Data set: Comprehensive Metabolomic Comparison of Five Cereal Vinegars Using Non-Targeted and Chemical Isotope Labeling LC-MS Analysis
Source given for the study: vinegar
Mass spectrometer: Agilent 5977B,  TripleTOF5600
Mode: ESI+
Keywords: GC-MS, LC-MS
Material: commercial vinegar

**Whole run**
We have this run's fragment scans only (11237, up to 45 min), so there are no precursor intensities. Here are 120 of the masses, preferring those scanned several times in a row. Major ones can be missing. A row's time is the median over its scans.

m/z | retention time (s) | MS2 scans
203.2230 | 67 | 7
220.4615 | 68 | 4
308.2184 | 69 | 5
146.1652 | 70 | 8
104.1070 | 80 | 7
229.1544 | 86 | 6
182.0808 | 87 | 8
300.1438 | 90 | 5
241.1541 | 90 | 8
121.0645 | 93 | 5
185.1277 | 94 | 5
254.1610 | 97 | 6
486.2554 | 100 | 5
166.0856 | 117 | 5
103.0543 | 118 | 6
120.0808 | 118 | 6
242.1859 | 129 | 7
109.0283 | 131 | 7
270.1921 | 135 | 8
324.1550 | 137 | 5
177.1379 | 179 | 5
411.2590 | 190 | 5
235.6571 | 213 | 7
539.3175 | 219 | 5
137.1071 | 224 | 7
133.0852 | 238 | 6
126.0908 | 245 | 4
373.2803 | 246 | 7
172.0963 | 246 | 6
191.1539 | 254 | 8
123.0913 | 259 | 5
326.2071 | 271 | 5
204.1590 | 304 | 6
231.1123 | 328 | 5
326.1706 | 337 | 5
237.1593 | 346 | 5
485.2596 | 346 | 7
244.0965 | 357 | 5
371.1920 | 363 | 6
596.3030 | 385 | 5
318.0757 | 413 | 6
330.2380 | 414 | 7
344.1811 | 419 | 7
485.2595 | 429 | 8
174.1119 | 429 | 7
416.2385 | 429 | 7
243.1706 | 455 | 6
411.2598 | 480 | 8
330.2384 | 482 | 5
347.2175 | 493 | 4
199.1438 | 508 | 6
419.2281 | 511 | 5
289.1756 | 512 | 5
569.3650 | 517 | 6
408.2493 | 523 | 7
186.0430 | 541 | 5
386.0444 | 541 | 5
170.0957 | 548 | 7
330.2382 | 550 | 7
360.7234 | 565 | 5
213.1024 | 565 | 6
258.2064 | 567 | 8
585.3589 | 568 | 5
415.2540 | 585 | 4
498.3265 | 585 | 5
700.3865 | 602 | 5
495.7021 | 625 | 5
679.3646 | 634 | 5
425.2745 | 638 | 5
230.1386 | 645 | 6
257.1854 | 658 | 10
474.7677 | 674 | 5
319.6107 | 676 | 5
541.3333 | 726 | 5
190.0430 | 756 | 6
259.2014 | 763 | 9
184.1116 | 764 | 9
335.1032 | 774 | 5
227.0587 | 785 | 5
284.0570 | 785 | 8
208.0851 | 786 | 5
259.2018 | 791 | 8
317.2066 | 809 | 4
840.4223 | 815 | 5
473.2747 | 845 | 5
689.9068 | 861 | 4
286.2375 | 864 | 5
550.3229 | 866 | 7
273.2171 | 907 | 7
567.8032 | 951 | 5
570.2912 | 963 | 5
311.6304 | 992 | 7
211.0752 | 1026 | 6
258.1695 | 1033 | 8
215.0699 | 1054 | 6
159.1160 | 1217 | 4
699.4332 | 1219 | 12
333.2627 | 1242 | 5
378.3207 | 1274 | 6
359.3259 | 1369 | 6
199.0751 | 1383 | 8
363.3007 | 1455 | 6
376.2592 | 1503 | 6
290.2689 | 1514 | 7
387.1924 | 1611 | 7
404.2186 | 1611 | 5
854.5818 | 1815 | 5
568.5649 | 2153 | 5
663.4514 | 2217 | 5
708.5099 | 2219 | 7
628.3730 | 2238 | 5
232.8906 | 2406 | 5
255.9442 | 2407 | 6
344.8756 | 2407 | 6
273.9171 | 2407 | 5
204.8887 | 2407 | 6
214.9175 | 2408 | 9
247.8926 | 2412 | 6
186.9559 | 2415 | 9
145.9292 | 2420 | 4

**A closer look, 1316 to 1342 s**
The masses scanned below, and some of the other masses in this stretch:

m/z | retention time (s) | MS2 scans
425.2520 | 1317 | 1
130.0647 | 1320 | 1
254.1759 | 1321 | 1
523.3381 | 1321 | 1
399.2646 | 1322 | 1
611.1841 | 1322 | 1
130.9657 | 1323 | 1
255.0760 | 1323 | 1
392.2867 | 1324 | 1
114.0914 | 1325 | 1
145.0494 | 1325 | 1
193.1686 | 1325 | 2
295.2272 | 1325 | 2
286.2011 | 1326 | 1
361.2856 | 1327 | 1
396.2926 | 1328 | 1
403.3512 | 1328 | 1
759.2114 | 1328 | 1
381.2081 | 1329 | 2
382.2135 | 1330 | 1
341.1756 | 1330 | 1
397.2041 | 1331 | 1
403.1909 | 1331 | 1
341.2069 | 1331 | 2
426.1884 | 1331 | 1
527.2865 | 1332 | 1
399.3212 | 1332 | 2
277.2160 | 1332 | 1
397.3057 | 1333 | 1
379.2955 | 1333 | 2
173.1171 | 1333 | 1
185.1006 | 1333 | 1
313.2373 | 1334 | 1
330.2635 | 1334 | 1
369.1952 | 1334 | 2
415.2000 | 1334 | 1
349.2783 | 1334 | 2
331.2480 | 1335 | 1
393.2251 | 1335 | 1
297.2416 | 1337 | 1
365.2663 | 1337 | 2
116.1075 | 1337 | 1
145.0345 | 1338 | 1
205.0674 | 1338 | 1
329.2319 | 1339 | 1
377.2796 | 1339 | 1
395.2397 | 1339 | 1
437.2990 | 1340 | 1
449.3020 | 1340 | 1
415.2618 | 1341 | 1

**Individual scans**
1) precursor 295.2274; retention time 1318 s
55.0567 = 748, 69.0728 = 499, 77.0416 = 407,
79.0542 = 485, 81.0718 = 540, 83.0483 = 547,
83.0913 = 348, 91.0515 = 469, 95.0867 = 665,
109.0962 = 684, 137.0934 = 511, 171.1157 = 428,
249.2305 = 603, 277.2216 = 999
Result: Small ions: 95.0867 C7H11+, 79.0542 C6H7+. No confident formula. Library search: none.

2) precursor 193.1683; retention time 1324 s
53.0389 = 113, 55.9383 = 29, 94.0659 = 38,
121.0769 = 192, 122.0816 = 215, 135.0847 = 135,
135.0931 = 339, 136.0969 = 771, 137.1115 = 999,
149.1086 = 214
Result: Best ion formula, uncertain: C12H21N2+. The call may need more than this one scan. Much of the strong signal is not assigned to this ion.

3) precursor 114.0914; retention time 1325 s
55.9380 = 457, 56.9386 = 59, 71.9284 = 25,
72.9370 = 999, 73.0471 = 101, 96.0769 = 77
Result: Best ion formula, uncertain: C6H12NO+. Another ion of the same compound would help confirm this. Much of the strong signal is not assigned to this ion.

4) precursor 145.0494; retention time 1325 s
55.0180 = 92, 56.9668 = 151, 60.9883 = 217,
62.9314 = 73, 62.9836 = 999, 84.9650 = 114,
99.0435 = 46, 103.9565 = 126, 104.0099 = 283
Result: The ion is C6H9O4+. Much of the strong signal is not assigned to this ion.

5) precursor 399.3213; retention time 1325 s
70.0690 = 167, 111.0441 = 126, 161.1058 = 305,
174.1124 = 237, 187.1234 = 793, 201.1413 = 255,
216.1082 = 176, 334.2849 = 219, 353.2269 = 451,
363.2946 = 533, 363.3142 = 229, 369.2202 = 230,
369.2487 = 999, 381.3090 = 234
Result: The ion is C22H43N2O4+. This scan alone may not settle the call.

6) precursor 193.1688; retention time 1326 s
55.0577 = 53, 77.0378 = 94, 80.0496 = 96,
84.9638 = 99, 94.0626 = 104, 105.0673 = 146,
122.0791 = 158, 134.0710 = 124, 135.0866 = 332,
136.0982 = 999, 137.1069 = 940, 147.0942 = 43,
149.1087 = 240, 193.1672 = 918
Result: Precursor loses C4H8 to 137.1069. Small ions: 137.1069 C8H13N2+, 80.0496 C5H6N+. No confident formula. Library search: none.

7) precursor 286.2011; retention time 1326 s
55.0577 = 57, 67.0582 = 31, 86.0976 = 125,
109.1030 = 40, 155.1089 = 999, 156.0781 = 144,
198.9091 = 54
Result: Best ion formula, uncertain: C15H28NO4+. Much of the strong signal is not assigned to this ion.

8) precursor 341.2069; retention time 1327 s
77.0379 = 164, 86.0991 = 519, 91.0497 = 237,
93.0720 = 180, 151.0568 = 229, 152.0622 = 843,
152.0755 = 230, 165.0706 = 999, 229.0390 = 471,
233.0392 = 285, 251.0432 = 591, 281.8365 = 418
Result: Best ion formula, uncertain: C17H29N2O5+. This scan alone may not settle the call.

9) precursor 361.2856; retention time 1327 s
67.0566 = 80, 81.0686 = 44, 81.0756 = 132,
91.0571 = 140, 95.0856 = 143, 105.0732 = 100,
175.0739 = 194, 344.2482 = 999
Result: Best ion formula, uncertain: C22H37N2O2+. This scan alone may not settle the call.

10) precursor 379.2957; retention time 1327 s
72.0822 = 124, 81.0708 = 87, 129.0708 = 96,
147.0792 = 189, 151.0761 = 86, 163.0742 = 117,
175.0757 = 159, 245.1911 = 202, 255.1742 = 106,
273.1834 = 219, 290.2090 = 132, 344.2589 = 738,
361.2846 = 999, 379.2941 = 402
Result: C22H39N2O3+; most likely C22H38N2O3 as [M+H]+. No structure assigned. (p = 0.89).
Fragment ions: 81.0708 C6H9+; 129.0708 C10H9+; 151.0761 C9H11O2+; 175.0757 C11H11O2+; 245.1911 C17H25O+; 344.2589 C22H34NO2+ loss of H2O + NH3; 361.2846 C22H37N2O2+ loss of H2O; 379.2941 C22H39N2O3+ precursor

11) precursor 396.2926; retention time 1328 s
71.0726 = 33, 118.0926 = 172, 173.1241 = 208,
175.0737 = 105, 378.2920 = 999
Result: Best ion formula, uncertain: C22H39N2O4+. What was isolated is the M+1 isotope of that ion.

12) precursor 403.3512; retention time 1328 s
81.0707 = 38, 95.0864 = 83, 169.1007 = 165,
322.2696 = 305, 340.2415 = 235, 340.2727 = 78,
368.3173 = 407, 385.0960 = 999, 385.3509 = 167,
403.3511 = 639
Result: Precursor loses H2O + NH3 to 368.3173. Small ions: 95.0864 C7H11+. No confident formula. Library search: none.

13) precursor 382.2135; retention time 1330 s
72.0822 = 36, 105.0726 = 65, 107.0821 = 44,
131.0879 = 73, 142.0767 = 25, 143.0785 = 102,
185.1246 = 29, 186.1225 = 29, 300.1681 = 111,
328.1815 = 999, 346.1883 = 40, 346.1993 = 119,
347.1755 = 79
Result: Best ion formula, uncertain: C22H33KNO2+. Another ion of the same compound would help confirm this. (p = 0.69).
Fragment ions: 328.1815 C19H29KO2+•; 347.1755 C22H28KO+ loss of H2O + NH3

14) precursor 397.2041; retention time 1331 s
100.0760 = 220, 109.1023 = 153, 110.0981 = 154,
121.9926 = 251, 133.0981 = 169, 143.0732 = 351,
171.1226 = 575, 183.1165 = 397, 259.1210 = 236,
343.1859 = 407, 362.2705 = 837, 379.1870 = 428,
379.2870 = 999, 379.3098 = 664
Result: Small ions: 109.1023 C8H13+. No confident formula. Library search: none.

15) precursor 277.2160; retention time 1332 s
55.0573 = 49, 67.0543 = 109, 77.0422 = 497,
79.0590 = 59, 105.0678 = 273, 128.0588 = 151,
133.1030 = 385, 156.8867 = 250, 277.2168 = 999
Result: Best ion formula, uncertain: C18H29O2+. Much of the strong signal is not assigned to this ion.

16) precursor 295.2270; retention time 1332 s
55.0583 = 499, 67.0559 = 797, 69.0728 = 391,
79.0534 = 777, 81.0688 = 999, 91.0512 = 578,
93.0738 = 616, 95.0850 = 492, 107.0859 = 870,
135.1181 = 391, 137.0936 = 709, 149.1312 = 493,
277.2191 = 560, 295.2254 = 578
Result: The ion is C18H31O3+. This scan alone may not settle the call.

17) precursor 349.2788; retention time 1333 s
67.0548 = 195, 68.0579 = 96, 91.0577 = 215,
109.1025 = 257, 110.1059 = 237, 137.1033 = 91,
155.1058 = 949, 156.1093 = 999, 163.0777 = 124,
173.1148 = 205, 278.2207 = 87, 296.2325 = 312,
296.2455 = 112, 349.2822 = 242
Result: Small ions: 109.1025 C8H13+, 67.0548 C5H7+. No confident formula. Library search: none.

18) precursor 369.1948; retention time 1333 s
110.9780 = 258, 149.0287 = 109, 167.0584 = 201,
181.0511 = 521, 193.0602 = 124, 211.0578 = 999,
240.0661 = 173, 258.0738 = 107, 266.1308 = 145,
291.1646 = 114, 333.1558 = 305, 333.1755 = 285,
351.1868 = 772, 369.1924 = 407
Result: Precursor loses H2O to 351.1868, 2 H2O to 333.1755. Candidate ion formulas, none certain: C17H29N4O3S+, score 0.11. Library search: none.

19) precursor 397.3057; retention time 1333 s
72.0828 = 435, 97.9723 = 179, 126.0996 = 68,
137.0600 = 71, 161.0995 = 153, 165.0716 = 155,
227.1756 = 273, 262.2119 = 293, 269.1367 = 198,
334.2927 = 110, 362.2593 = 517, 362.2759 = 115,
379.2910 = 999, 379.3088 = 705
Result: The ion is C22H41N2O4+. This scan alone may not settle the call.

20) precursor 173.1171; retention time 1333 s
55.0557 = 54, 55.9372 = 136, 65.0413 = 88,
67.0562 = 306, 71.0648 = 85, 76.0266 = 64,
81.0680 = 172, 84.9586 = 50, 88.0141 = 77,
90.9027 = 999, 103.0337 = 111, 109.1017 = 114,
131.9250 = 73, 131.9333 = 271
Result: Best ion formula, uncertain: C9H17O3+. The call may need more than this one scan. Much of the strong signal is not assigned to this ion.

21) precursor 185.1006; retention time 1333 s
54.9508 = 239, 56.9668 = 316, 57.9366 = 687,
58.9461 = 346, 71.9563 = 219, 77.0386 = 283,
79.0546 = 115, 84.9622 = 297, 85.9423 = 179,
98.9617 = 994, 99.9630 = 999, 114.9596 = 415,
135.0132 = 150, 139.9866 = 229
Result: Small ions: 79.0546 C6H7+. No confident formula. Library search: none.

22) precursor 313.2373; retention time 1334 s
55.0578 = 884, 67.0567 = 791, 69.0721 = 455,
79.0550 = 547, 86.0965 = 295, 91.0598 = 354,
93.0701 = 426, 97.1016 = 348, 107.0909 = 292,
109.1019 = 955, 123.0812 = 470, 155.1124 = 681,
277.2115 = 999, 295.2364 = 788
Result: Small ions: 123.0812 C8H11O+, 109.1019 C8H13+, 97.1016 C7H13+, 93.0701 C7H9+, 86.0965 C5H12N+, 79.0550 C6H7+. Possible markers: 86.0965 (leucine or isoleucine immonium). No confident formula. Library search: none.

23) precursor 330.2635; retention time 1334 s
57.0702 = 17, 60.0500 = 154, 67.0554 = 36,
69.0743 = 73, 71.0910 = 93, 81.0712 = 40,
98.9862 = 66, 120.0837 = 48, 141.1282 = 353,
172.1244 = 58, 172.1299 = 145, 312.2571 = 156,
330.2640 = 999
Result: The ion is C18H36NO4+.

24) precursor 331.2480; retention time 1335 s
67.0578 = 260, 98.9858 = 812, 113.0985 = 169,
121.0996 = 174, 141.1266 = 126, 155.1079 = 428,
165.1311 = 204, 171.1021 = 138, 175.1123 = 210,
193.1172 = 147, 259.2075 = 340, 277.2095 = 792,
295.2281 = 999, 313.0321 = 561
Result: Best ion formula, uncertain: C18H35O5+. This scan alone may not settle the call.

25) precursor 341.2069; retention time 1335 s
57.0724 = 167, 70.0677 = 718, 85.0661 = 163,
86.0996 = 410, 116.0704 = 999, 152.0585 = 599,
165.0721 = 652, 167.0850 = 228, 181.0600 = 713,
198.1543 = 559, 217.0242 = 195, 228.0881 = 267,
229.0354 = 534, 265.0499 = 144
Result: Best ion formula, uncertain: C17H29N2O5+. This scan alone may not settle the call.

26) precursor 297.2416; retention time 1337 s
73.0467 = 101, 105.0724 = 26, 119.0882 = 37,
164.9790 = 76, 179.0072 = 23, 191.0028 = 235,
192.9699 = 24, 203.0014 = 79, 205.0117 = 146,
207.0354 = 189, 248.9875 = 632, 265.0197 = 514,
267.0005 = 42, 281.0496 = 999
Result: Likely siloxane background ion. (p = 0.95)

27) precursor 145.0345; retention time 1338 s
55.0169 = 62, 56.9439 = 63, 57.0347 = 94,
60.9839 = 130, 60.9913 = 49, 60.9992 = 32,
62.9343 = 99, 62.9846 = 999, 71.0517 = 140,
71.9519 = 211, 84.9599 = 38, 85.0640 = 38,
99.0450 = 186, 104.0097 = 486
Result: Small ions: 99.0450 C5H7O2+, 57.0347 C3H5O+, 55.0169 C3H3O+. No confident formula. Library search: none.

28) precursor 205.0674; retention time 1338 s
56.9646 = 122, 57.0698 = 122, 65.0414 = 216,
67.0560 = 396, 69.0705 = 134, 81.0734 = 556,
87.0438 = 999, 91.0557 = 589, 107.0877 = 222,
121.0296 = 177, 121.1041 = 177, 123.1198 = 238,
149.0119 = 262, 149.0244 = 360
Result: No confident formula. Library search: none.

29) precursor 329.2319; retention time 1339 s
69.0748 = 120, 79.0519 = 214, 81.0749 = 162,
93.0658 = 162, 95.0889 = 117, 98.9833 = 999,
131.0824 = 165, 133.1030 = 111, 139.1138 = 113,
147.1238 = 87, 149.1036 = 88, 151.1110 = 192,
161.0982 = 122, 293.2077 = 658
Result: Best ion formula, uncertain: C18H33O5+. Much of the strong signal is not assigned to this ion.

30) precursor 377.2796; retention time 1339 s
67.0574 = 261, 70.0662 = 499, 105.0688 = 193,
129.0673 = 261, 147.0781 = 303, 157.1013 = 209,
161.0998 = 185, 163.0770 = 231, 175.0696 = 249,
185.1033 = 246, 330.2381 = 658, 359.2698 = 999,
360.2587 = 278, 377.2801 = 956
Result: Precursor loses H2O to 359.2698. Small ions: 157.1013 C12H13+, 70.0662 C4H8N+. Possible markers: 70.0662 (proline immonium). No confident formula. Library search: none.

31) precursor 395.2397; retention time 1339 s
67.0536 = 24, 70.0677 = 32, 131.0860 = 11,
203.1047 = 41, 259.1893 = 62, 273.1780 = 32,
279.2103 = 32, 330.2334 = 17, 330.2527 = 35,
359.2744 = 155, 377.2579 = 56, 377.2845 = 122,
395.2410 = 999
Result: Small ions: 131.0860 C10H11+, 67.0536 C5H7+. No confident formula. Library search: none.

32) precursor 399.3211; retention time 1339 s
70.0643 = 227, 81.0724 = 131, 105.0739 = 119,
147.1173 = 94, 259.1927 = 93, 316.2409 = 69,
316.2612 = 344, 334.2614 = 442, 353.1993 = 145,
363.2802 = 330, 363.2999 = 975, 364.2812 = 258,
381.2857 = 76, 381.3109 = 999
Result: C22H43N2O4+; most likely C22H42N2O4 as [M+H]+. No structure assigned. (p = 0.86).
Fragment ions: 70.0643 C4H8N+; 147.1173 C11H15+; 334.2614 C20H34N2O2+•; 363.2999 C22H39N2O2+ loss of 2 H2O; 381.3109 C22H41N2O3+ loss of H2O

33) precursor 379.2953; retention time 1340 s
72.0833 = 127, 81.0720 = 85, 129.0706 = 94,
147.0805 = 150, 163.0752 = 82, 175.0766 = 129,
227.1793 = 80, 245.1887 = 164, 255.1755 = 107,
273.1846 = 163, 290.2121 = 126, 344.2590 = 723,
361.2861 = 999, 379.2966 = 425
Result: C22H39N2O3+; most likely C22H38N2O3 as [M+H]+. No structure assigned. (p = 0.89).
Fragment ions: 129.0706 C10H9+; 147.0805 C10H11O+; 163.0752 C10H11O2+; 175.0766 C11H11O2+; 245.1887 C17H25O+; 290.2121 C18H28NO2+ loss of C4H11NO; 344.2590 C22H34NO2+ loss of H2O + NH3; 361.2861 C22H37N2O2+ loss of H2O; 379.2966 C22H39N2O3+ precursor

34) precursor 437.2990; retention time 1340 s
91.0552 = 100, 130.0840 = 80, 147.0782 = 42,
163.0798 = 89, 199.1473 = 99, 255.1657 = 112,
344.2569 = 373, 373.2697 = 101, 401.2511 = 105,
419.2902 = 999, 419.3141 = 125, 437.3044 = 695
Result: Precursor loses H2O to 419.2902. Small ions: 91.0552 C7H7+. No confident formula. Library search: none.

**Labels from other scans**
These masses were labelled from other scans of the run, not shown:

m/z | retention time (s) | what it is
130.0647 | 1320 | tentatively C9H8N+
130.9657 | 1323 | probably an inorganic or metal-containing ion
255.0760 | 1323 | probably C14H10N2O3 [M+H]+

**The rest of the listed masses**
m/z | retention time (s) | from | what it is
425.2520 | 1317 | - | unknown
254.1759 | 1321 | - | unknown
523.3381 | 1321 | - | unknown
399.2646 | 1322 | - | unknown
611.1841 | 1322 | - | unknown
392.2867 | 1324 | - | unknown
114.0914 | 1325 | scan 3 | tentatively C6H12NO+ (the spectrum may be mixed)
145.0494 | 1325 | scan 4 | probably C6H9O4+ (the spectrum may be mixed)
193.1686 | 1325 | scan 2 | tentatively C12H21N2+ (the spectrum may be mixed)
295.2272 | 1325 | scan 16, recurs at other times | probably C18H31O3+ (perhaps background, or a peak's tail)
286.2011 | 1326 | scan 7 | tentatively C15H28NO4+ (the spectrum may be mixed)
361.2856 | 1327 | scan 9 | tentatively C22H37N2O2+
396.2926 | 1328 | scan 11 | perhaps an isotope peak of C22H39N2O4+
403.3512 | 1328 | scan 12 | unknown
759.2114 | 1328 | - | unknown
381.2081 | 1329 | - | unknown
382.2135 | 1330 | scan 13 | tentatively C22H33KNO2+
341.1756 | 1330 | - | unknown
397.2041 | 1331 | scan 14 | unknown
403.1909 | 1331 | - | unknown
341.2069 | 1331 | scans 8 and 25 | tentatively C17H29N2O5+
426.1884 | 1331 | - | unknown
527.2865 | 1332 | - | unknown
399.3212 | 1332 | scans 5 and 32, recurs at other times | probably C22H42N2O4 [M+H]+ (perhaps background, or a peak's tail)
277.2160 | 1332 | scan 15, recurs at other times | tentatively C18H29O2+ (the spectrum may be mixed) (perhaps background, or a peak's tail)
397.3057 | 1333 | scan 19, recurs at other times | probably C22H41N2O4+ (perhaps background, or a peak's tail)
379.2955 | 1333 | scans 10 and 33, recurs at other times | probably C22H38N2O3 [M+H]+ (perhaps background, or a peak's tail)
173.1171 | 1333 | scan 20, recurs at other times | tentatively C9H17O3+ (the spectrum may be mixed) (perhaps background, or a peak's tail)
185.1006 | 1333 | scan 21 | unknown
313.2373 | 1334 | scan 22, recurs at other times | unknown (perhaps background, or a peak's tail)
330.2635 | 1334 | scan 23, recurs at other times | probably C18H36NO4+ (perhaps background, or a peak's tail)
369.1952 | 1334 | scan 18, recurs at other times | unknown (perhaps background, or a peak's tail)
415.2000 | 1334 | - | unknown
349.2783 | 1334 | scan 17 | unknown
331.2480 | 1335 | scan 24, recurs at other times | tentatively C18H35O5+ (perhaps background, or a peak's tail)
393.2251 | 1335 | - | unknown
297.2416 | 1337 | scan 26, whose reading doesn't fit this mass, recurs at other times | unknown (perhaps background, or a peak's tail)
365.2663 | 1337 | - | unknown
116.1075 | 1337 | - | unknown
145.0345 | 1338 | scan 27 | unknown
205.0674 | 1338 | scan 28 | unknown
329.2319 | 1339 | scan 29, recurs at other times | tentatively C18H33O5+ (the spectrum may be mixed) (perhaps background, or a peak's tail)
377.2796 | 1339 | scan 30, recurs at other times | unknown (perhaps background, or a peak's tail)
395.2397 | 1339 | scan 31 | unknown
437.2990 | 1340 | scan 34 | unknown
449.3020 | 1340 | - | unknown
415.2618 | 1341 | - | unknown